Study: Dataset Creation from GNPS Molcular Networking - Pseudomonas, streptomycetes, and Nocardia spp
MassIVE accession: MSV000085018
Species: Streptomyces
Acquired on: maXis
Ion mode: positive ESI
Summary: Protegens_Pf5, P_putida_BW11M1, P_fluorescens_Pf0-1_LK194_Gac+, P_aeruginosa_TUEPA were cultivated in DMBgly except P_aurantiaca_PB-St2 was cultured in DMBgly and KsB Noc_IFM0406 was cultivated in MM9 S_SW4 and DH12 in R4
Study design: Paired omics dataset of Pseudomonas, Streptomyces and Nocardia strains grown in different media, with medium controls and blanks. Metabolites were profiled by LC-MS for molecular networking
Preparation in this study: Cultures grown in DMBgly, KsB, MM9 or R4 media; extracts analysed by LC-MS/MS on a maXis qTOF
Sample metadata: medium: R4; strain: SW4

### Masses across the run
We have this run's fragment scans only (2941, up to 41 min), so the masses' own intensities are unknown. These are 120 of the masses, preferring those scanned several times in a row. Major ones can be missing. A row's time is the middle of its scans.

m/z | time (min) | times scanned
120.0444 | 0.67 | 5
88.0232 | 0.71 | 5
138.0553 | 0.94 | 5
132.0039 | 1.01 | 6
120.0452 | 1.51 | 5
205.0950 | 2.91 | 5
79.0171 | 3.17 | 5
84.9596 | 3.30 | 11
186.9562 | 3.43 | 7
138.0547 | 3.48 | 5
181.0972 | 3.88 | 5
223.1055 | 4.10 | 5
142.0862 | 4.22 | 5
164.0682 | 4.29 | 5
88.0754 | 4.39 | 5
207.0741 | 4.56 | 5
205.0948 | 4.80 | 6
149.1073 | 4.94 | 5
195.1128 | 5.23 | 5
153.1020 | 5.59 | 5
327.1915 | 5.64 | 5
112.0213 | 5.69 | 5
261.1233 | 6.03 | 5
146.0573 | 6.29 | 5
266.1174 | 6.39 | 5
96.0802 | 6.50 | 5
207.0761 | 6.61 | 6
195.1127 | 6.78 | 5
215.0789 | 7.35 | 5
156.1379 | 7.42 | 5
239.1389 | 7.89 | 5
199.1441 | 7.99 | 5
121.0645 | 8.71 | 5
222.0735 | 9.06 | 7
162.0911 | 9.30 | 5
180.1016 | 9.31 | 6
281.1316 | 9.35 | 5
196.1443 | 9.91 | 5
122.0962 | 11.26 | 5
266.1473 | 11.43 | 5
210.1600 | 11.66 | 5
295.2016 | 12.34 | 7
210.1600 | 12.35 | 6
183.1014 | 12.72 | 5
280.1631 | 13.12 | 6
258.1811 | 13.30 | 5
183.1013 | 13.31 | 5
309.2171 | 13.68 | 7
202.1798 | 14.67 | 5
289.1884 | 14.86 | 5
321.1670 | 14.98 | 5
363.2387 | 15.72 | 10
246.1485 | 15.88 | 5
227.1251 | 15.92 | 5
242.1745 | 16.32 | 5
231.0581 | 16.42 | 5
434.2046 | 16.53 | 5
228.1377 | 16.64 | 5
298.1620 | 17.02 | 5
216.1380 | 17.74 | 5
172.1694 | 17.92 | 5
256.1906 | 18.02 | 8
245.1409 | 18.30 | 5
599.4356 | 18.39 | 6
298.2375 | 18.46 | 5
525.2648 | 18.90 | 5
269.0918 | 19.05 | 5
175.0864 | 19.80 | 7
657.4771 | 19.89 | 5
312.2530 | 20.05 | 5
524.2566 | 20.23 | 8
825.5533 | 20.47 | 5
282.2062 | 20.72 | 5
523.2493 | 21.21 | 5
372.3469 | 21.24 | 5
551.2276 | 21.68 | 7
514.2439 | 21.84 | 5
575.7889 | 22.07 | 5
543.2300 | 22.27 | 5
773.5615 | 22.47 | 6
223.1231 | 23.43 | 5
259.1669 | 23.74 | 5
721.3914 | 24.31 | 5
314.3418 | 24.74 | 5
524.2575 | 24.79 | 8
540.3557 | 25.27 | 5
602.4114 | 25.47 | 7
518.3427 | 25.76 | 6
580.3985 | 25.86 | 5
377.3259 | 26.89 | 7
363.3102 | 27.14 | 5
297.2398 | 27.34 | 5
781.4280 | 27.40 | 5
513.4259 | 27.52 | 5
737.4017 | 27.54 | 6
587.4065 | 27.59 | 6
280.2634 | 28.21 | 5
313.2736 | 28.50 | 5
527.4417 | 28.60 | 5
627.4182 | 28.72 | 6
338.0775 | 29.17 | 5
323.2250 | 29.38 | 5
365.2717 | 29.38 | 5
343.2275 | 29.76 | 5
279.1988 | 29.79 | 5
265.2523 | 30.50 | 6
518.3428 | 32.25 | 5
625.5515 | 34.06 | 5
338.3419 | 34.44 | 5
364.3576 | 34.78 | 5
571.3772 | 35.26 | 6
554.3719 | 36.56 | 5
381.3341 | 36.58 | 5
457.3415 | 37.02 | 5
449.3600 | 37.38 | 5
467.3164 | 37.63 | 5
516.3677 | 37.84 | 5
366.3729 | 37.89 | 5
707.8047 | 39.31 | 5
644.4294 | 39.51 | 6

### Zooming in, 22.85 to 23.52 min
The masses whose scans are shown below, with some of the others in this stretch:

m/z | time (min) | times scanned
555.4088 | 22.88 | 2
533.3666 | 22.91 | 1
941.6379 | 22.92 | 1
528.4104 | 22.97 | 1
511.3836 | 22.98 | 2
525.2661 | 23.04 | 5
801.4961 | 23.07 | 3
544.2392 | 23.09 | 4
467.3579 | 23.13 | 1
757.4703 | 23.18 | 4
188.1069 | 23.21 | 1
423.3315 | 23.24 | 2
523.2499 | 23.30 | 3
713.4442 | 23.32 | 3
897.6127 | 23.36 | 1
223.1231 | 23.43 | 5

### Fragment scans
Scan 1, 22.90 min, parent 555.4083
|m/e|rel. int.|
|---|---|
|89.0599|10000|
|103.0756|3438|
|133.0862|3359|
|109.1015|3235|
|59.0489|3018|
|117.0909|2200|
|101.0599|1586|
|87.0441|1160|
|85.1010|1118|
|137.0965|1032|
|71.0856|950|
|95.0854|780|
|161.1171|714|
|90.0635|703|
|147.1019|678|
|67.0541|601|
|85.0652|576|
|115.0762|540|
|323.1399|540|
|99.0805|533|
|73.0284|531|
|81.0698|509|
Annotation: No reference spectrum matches. Candidate ion formulas, none certain: C28H59O10+, score 0.11. Fragments with one fitting formula: 147.1019 C7H15O3+, 137.0965 C9H13O+, 133.0862 C6H13O3+, 117.0909 C6H13O2+, 109.1015 C8H13+, 103.0756 C5H11O2+, 101.0599 C5H9O2+, 99.0805 C6H11O+, 95.0854 C7H11+, 89.0599 C4H9O2+, 87.0441 C4H7O2+, 85.1010 C6H13+, 85.0652 C5H9O+, 81.0698 C6H9+, 73.0284 C3H5O2+, 71.0856 C5H11+, 67.0541 C5H7+, 59.0489 C3H7O+.

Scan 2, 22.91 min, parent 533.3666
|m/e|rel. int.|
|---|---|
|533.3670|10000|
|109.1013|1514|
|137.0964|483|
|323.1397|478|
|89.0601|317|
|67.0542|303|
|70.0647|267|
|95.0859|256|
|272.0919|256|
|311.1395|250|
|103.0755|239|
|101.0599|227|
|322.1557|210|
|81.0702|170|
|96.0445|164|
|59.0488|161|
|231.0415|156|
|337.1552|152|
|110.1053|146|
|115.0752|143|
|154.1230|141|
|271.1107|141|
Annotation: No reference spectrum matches. No formula scored well. Fragments with one fitting formula: 154.1230 C9H16NO+, 137.0964 C9H13O+, 115.0752 C6H11O2+, 109.1013 C8H13+, 103.0755 C5H11O2+, 101.0599 C5H9O2+, 96.0445 C5H6NO+, 95.0859 C7H11+, 89.0601 C4H9O2+, 81.0702 C6H9+, 70.0647 C4H8N+, 67.0542 C5H7+, 59.0488 C3H7O+.

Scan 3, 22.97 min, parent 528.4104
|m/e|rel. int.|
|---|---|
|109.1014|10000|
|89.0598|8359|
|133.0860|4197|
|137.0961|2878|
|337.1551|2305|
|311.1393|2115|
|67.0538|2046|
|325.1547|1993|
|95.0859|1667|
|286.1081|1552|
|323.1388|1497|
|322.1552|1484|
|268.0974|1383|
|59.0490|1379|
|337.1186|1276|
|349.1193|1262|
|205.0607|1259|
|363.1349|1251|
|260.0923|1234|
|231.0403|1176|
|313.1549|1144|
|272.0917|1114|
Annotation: Ion C26H58NO9+, likely [M+NH4]+ of C26H54O9; structure open. Confidence 0.75.
Structure candidates for C26H54O9 [M+NH4]+, most likely first:
- 0.38 CCCCCCCCCCOCCOCCOCCOCCOCCOCCOCCOCCO
- 0.06 CCCCCCCCCCC(O)COCCOCCOCCOCCOCCOCCOCCO
- 0.56 not listed
Fragment ions:
- 59.0490 C3H7O+
- 67.0538 C5H7+
- 89.0598 C4H9O2+
- 95.0859 C7H11+
- 109.1014 C8H13+
- 133.0860 C6H13O3+
- 137.0961 C9H13O+

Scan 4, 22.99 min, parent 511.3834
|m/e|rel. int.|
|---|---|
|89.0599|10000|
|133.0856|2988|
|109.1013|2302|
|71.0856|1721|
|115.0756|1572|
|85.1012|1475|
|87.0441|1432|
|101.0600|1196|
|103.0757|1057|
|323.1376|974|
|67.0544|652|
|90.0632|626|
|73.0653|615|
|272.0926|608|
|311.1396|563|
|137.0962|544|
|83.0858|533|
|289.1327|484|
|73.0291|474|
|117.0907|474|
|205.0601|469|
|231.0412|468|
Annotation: Comes out with scan 3, and together they fit one molecule, C26H54O9, as [M+NH4]+ there and [M+H]+ here. The ion is then C26H55O9+.
Structure candidates for C26H54O9 [M+H]+, most likely first:
- 0.22 CCCCCCCCCCOCCOCCOCCOCCOCCOCCOCCOCCO
- 0.78 not listed
Fragment ions:
- 67.0544 C5H7+
- 71.0856 C5H11+
- 73.0291 C3H5O2+
- 73.0653 C4H9O+
- 83.0858 C6H11+
- 85.1012 C6H13+
- 87.0441 C4H7O2+
- 89.0599 C4H9O2+
- 101.0600 C5H9O2+
- 103.0757 C5H11O2+
- 109.1013 C8H13+
- 115.0756 C6H11O2+
- 117.0907 C6H13O2+
- 133.0856 C6H13O3+
- 137.0962 C9H13O+

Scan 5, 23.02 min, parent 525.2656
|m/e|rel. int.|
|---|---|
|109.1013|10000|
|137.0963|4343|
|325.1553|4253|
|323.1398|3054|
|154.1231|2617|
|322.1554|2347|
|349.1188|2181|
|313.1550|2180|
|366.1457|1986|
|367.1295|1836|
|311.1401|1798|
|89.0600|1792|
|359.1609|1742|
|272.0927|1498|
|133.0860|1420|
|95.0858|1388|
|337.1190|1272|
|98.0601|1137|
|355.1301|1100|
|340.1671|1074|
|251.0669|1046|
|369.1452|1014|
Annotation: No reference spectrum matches. No formula scored well. Fragments with one fitting formula: 154.1231 C9H16NO+, 137.0963 C9H13O+, 133.0860 C6H13O3+, 109.1013 C8H13+, 98.0601 C5H8NO+, 95.0858 C7H11+, 89.0600 C4H9O2+.

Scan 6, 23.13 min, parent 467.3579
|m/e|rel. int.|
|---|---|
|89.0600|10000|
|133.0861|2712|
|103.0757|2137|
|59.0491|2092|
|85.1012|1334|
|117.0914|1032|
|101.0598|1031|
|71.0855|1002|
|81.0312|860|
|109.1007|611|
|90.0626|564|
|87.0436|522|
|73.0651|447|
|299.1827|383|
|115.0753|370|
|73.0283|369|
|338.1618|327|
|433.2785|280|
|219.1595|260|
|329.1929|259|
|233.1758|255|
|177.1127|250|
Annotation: Ion C24H51O8+, likely [M+H]+ of C24H50O8; structure open. Confidence 0.75.
Structure candidates for C24H50O8 [M+H]+, most likely first:
- 0.38 CCCCCCCCCCOCCOCCOCCOCCOCCOCCOCCO
- 0.09 CCCCCCCCCCCOCC(O)COCCOCCOCCOCCOCCO
- 0.04 CCCCCCCCCCC(O)COCCOCCOCCOCCOCCOCCO
- 0.49 not listed
Fragment ions:
- 59.0491 C3H7O+
- 71.0855 C5H11+
- 73.0651 C4H9O+
- 85.1012 C6H13+
- 87.0436 C4H7O2+
- 89.0600 C4H9O2+
- 101.0598 C5H9O2+
- 103.0757 C5H11O2+
- 109.1007 C8H13+
- 117.0914 C6H13O2+
- 133.0861 C6H13O3+

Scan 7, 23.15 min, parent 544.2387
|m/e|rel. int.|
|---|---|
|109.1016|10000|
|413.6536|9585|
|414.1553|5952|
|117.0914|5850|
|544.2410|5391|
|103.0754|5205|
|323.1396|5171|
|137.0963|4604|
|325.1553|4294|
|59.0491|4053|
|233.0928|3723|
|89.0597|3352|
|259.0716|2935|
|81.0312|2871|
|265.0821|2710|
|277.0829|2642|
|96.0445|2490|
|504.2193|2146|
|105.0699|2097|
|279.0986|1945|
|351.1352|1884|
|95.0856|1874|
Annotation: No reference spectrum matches. No formula scored well. Fragments with one fitting formula: 137.0963 C9H13O+, 117.0914 C6H13O2+, 109.1016 C8H13+, 105.0699 C8H9+, 103.0754 C5H11O2+, 96.0445 C5H6NO+, 95.0856 C7H11+, 89.0597 C4H9O2+, 59.0491 C3H7O+.

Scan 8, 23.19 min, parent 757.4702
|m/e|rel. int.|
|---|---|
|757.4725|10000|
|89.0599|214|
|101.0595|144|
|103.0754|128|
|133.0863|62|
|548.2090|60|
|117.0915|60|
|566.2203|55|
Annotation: Ion C38H70NaO13+, likely [M+Na]+ of C38H70O13; structure open. This ion alone may not settle the call. Confidence 0.81.
Fragment ions:
- 89.0599 C4H9O2+
- 101.0595 C5H9O2+
- 103.0754 C5H11O2+
- 117.0915 C6H13O2+
- 133.0863 C6H13O3+
- 757.4725 C38H70NaO13+ (precursor)

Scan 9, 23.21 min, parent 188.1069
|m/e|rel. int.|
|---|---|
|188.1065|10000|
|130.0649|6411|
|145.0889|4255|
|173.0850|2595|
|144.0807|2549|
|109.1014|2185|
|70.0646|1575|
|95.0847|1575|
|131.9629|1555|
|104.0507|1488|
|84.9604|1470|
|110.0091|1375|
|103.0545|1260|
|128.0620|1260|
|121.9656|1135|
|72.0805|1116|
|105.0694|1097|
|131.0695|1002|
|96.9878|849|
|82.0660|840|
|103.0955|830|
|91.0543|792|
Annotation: Ion C12H14NO+, likely [M+H]+ of C12H13NO; structure open. Confidence 0.81.
Fragment ions:
- 70.0646 C4H8N+
- 72.0805 C4H10N+
- 82.0660 C5H8N+
- 91.0543 C7H7+ (loss of C5H7NO)
- 95.0847 C7H11+ (loss of C5H3NO)
- 103.0545 C8H7+ (loss of C4H7NO)
- 105.0694 C8H9+ (loss of C4H5NO)
- 128.0620 C10H8+•
- 130.0649 C9H8N+ (loss of C3H6O)
- 144.0807 C10H10N+ (loss of C2H4O)
- 145.0889 C10H11N+•
- 188.1065 C12H14NO+ (precursor)

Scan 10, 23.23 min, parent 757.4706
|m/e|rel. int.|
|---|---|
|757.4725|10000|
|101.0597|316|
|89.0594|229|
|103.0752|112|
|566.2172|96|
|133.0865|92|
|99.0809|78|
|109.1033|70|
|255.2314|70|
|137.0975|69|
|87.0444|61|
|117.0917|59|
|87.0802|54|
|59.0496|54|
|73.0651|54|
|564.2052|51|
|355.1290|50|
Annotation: Ion C38H70NaO13+, likely [M+Na]+ of C38H70O13; structure open. This ion alone may not settle the call. Confidence 0.82.
Fragment ions:
- 59.0496 C3H7O+
- 73.0651 C4H9O+
- 87.0444 C4H7O2+
- 87.0802 C5H11O+
- 89.0594 C4H9O2+
- 99.0809 C6H11O+
- 101.0597 C5H9O2+
- 103.0752 C5H11O2+
- 117.0917 C6H13O2+
- 133.0865 C6H13O3+
- 255.2314 C16H31O2+
- 757.4725 C38H70NaO13+ (precursor)

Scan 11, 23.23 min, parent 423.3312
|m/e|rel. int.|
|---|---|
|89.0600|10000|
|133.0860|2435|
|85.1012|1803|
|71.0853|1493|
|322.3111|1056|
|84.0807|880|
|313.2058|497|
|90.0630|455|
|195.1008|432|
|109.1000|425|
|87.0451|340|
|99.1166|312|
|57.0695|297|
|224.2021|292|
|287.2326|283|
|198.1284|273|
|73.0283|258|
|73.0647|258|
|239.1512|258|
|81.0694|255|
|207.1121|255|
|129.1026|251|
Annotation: Ion C22H47O7+, likely [M+H]+ of C22H46O7; structure open. Confidence 0.93. Class: Organooxygen compounds.
Structure candidates for C22H46O7 [M+H]+, most likely first:
- 0.53 CCCCCCCCCCOCCOCCOCCOCCOCCOCCO
- 0.47 not listed
Fragment ions:
- 71.0853 C5H11+
- 85.1012 C6H13+
- 89.0600 C4H9O2+
- 133.0860 C6H13O3+

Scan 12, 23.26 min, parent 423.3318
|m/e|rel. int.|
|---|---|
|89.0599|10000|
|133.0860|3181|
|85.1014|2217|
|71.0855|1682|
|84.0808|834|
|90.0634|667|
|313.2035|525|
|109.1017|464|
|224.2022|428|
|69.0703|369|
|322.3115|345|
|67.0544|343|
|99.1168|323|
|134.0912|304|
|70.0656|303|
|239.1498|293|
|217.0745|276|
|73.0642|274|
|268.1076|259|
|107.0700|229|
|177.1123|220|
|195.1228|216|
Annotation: Ion C22H47O7+, likely [M+H]+ of C22H46O7; structure open. Confidence 0.94. Class: Organooxygen compounds.
Structure candidates for C22H46O7 [M+H]+, most likely first:
- 0.53 CCCCCCCCCCOCCOCCOCCOCCOCCOCCO
- 0.47 not listed
Fragment ions:
- 71.0855 C5H11+
- 85.1014 C6H13+
- 89.0599 C4H9O2+
- 109.1017 C8H13+
- 133.0860 C6H13O3+

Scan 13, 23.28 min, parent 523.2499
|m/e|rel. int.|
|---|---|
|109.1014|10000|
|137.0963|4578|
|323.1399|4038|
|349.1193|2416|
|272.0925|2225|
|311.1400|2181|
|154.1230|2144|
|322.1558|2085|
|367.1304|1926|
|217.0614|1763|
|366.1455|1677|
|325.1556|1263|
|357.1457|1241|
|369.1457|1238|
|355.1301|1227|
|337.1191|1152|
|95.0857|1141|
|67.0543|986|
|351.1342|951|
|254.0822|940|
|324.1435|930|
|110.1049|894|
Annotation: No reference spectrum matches. No formula scored well. Fragments with one fitting formula: 154.1230 C9H16NO+, 137.0963 C9H13O+, 109.1014 C8H13+, 95.0857 C7H11+, 67.0543 C5H7+.

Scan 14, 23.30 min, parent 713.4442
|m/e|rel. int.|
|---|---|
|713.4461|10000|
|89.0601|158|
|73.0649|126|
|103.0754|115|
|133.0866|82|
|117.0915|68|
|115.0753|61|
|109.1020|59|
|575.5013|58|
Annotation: Ion C36H66NaO12+, likely [M+Na]+ of C36H66O12; structure open. This ion alone may not settle the call. Confidence 0.81.
Fragment ions:
- 73.0649 C4H9O+
- 89.0601 C4H9O2+
- 103.0754 C5H11O2+
- 109.1020 C8H13+
- 115.0753 C6H11O2+
- 117.0915 C6H13O2+
- 133.0866 C6H13O3+
- 713.4461 C36H66NaO12+ (precursor)

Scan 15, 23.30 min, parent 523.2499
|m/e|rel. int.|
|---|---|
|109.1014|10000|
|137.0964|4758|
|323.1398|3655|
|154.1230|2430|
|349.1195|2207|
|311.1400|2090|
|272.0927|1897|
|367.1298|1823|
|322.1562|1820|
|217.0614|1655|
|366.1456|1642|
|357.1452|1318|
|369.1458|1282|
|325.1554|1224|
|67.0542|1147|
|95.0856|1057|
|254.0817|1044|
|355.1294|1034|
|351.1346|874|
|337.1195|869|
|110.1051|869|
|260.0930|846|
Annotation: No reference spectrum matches. No formula scored well. Fragments with one fitting formula: 154.1230 C9H16NO+, 137.0964 C9H13O+, 109.1014 C8H13+, 95.0856 C7H11+, 67.0542 C5H7+.

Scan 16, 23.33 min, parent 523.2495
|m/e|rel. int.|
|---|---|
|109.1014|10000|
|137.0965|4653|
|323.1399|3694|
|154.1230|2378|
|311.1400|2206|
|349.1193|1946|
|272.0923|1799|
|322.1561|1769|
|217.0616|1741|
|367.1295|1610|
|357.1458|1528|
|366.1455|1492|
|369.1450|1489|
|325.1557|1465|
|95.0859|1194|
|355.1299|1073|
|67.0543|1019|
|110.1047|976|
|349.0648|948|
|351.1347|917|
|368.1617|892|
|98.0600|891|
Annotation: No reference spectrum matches. No formula scored well. Fragments with one fitting formula: 154.1230 C9H16NO+, 137.0965 C9H13O+, 109.1014 C8H13+, 98.0600 C5H8NO+, 95.0859 C7H11+, 67.0543 C5H7+.

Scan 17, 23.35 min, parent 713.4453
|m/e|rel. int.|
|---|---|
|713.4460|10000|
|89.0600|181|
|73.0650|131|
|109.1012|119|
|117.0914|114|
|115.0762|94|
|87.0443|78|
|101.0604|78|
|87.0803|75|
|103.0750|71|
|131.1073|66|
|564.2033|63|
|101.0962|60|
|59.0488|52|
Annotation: Ion C36H66NaO12+, likely [M+Na]+ of C36H66O12; structure open. This ion alone may not settle the call. Confidence 0.74.
Fragment ions:
- 59.0488 C3H7O+
- 73.0650 C4H9O+
- 87.0443 C4H7O2+
- 87.0803 C5H11O+
- 89.0600 C4H9O2+
- 101.0604 C5H9O2+
- 101.0962 C6H13O+
- 103.0750 C5H11O2+
- 109.1012 C8H13+
- 115.0762 C6H11O2+
- 117.0914 C6H13O2+
- 131.1073 C7H15O2+
- 713.4460 C36H66NaO12+ (precursor)

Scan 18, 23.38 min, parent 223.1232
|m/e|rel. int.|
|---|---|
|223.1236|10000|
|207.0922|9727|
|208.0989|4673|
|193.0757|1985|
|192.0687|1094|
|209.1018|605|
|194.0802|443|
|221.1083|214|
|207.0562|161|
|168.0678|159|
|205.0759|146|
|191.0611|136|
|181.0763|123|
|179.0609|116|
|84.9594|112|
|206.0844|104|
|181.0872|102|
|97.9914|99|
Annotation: Ion formula C15H15N2+; adduct and structure open. Confidence 0.99.
Fragment ions:
- 193.0757 C13H9N2+ (loss of C2H6)
- 207.0922 C14H11N2+ (loss of CH4)
- 208.0989 C14H12N2+•
- 223.1236 C15H15N2+ (precursor)

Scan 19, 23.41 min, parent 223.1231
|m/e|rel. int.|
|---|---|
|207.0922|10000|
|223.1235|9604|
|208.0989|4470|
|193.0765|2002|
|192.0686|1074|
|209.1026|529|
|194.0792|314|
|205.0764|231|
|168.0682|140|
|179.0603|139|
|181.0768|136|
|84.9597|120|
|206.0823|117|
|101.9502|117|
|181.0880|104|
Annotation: Ion formula C15H15N2+; adduct and structure open. Confidence 0.99.
Fragment ions:
- 193.0765 C13H9N2+ (loss of C2H6)
- 207.0922 C14H11N2+ (loss of CH4)
- 208.0989 C14H12N2+•
- 223.1235 C15H15N2+ (precursor)

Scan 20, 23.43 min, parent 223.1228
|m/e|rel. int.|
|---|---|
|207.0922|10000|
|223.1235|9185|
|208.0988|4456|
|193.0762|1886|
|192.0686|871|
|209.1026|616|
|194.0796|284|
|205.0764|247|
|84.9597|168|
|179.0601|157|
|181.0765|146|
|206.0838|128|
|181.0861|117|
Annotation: Ion formula C15H15N2+; adduct and structure open. Confidence 0.99.
Fragment ions:
- 193.0762 C13H9N2+ (loss of C2H6)
- 207.0922 C14H11N2+ (loss of CH4)
- 223.1235 C15H15N2+ (precursor)

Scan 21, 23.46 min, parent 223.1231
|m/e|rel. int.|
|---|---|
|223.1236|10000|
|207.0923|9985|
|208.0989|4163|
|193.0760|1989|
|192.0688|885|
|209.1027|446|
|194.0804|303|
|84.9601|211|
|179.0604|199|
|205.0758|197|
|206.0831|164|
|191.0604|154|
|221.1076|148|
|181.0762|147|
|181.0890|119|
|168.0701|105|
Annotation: Ion formula C15H15N2+; adduct and structure open. Confidence 0.99.
Fragment ions:
- 193.0760 C13H9N2+ (loss of C2H6)
- 207.0923 C14H11N2+ (loss of CH4)
- 208.0989 C14H12N2+•
- 223.1236 C15H15N2+ (precursor)

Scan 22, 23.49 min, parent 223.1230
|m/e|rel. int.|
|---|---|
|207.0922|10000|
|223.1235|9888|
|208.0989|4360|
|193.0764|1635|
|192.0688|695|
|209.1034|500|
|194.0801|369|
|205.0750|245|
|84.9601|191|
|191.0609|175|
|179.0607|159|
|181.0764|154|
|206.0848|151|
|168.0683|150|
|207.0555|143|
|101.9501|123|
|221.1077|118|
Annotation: Ion formula C15H15N2+; adduct and structure open. Confidence 0.99.
Fragment ions:
- 193.0764 C13H9N2+ (loss of C2H6)
- 207.0922 C14H11N2+ (loss of CH4)
- 208.0989 C14H12N2+•
- 223.1235 C15H15N2+ (precursor)

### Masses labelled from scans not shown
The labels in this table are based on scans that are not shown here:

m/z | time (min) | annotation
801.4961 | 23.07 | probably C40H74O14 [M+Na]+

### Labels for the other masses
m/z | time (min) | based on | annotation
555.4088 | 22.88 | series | probably an ethoxylated polymer, in a series with steps of C2H4O
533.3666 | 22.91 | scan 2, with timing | probably [M+Na]+ of the molecule that gives 528.4104 (C26H54O9)
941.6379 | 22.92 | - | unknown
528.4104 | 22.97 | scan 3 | probably C26H54O9 [M+NH4]+
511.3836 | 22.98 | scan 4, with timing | probably [M+H]+ of the molecule that gives 528.4104 (C26H54O9)
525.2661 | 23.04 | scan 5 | unknown
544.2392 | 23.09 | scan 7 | unknown
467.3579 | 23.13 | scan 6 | probably C24H50O8 [M+H]+, in a PEG-type series, so probably a contaminant
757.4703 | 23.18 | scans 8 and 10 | probably C38H70O13 [M+Na]+
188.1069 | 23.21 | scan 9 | probably C12H13NO [M+H]+
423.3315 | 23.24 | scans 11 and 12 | probably C22H46O7 [M+H]+, in a PEG-type series, so probably a contaminant
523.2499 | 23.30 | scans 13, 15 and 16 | unknown
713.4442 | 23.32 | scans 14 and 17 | probably C36H66O12 [M+Na]+
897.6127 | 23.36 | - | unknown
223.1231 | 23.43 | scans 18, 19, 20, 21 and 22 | C15H15N2+

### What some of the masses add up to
- At 22.97 min, 3 masses probably come from one molecule, C26H54O9: 528.4104 [M+NH4]+, 511.3836 [M+H]+ and 533.3666 [M+Na]+.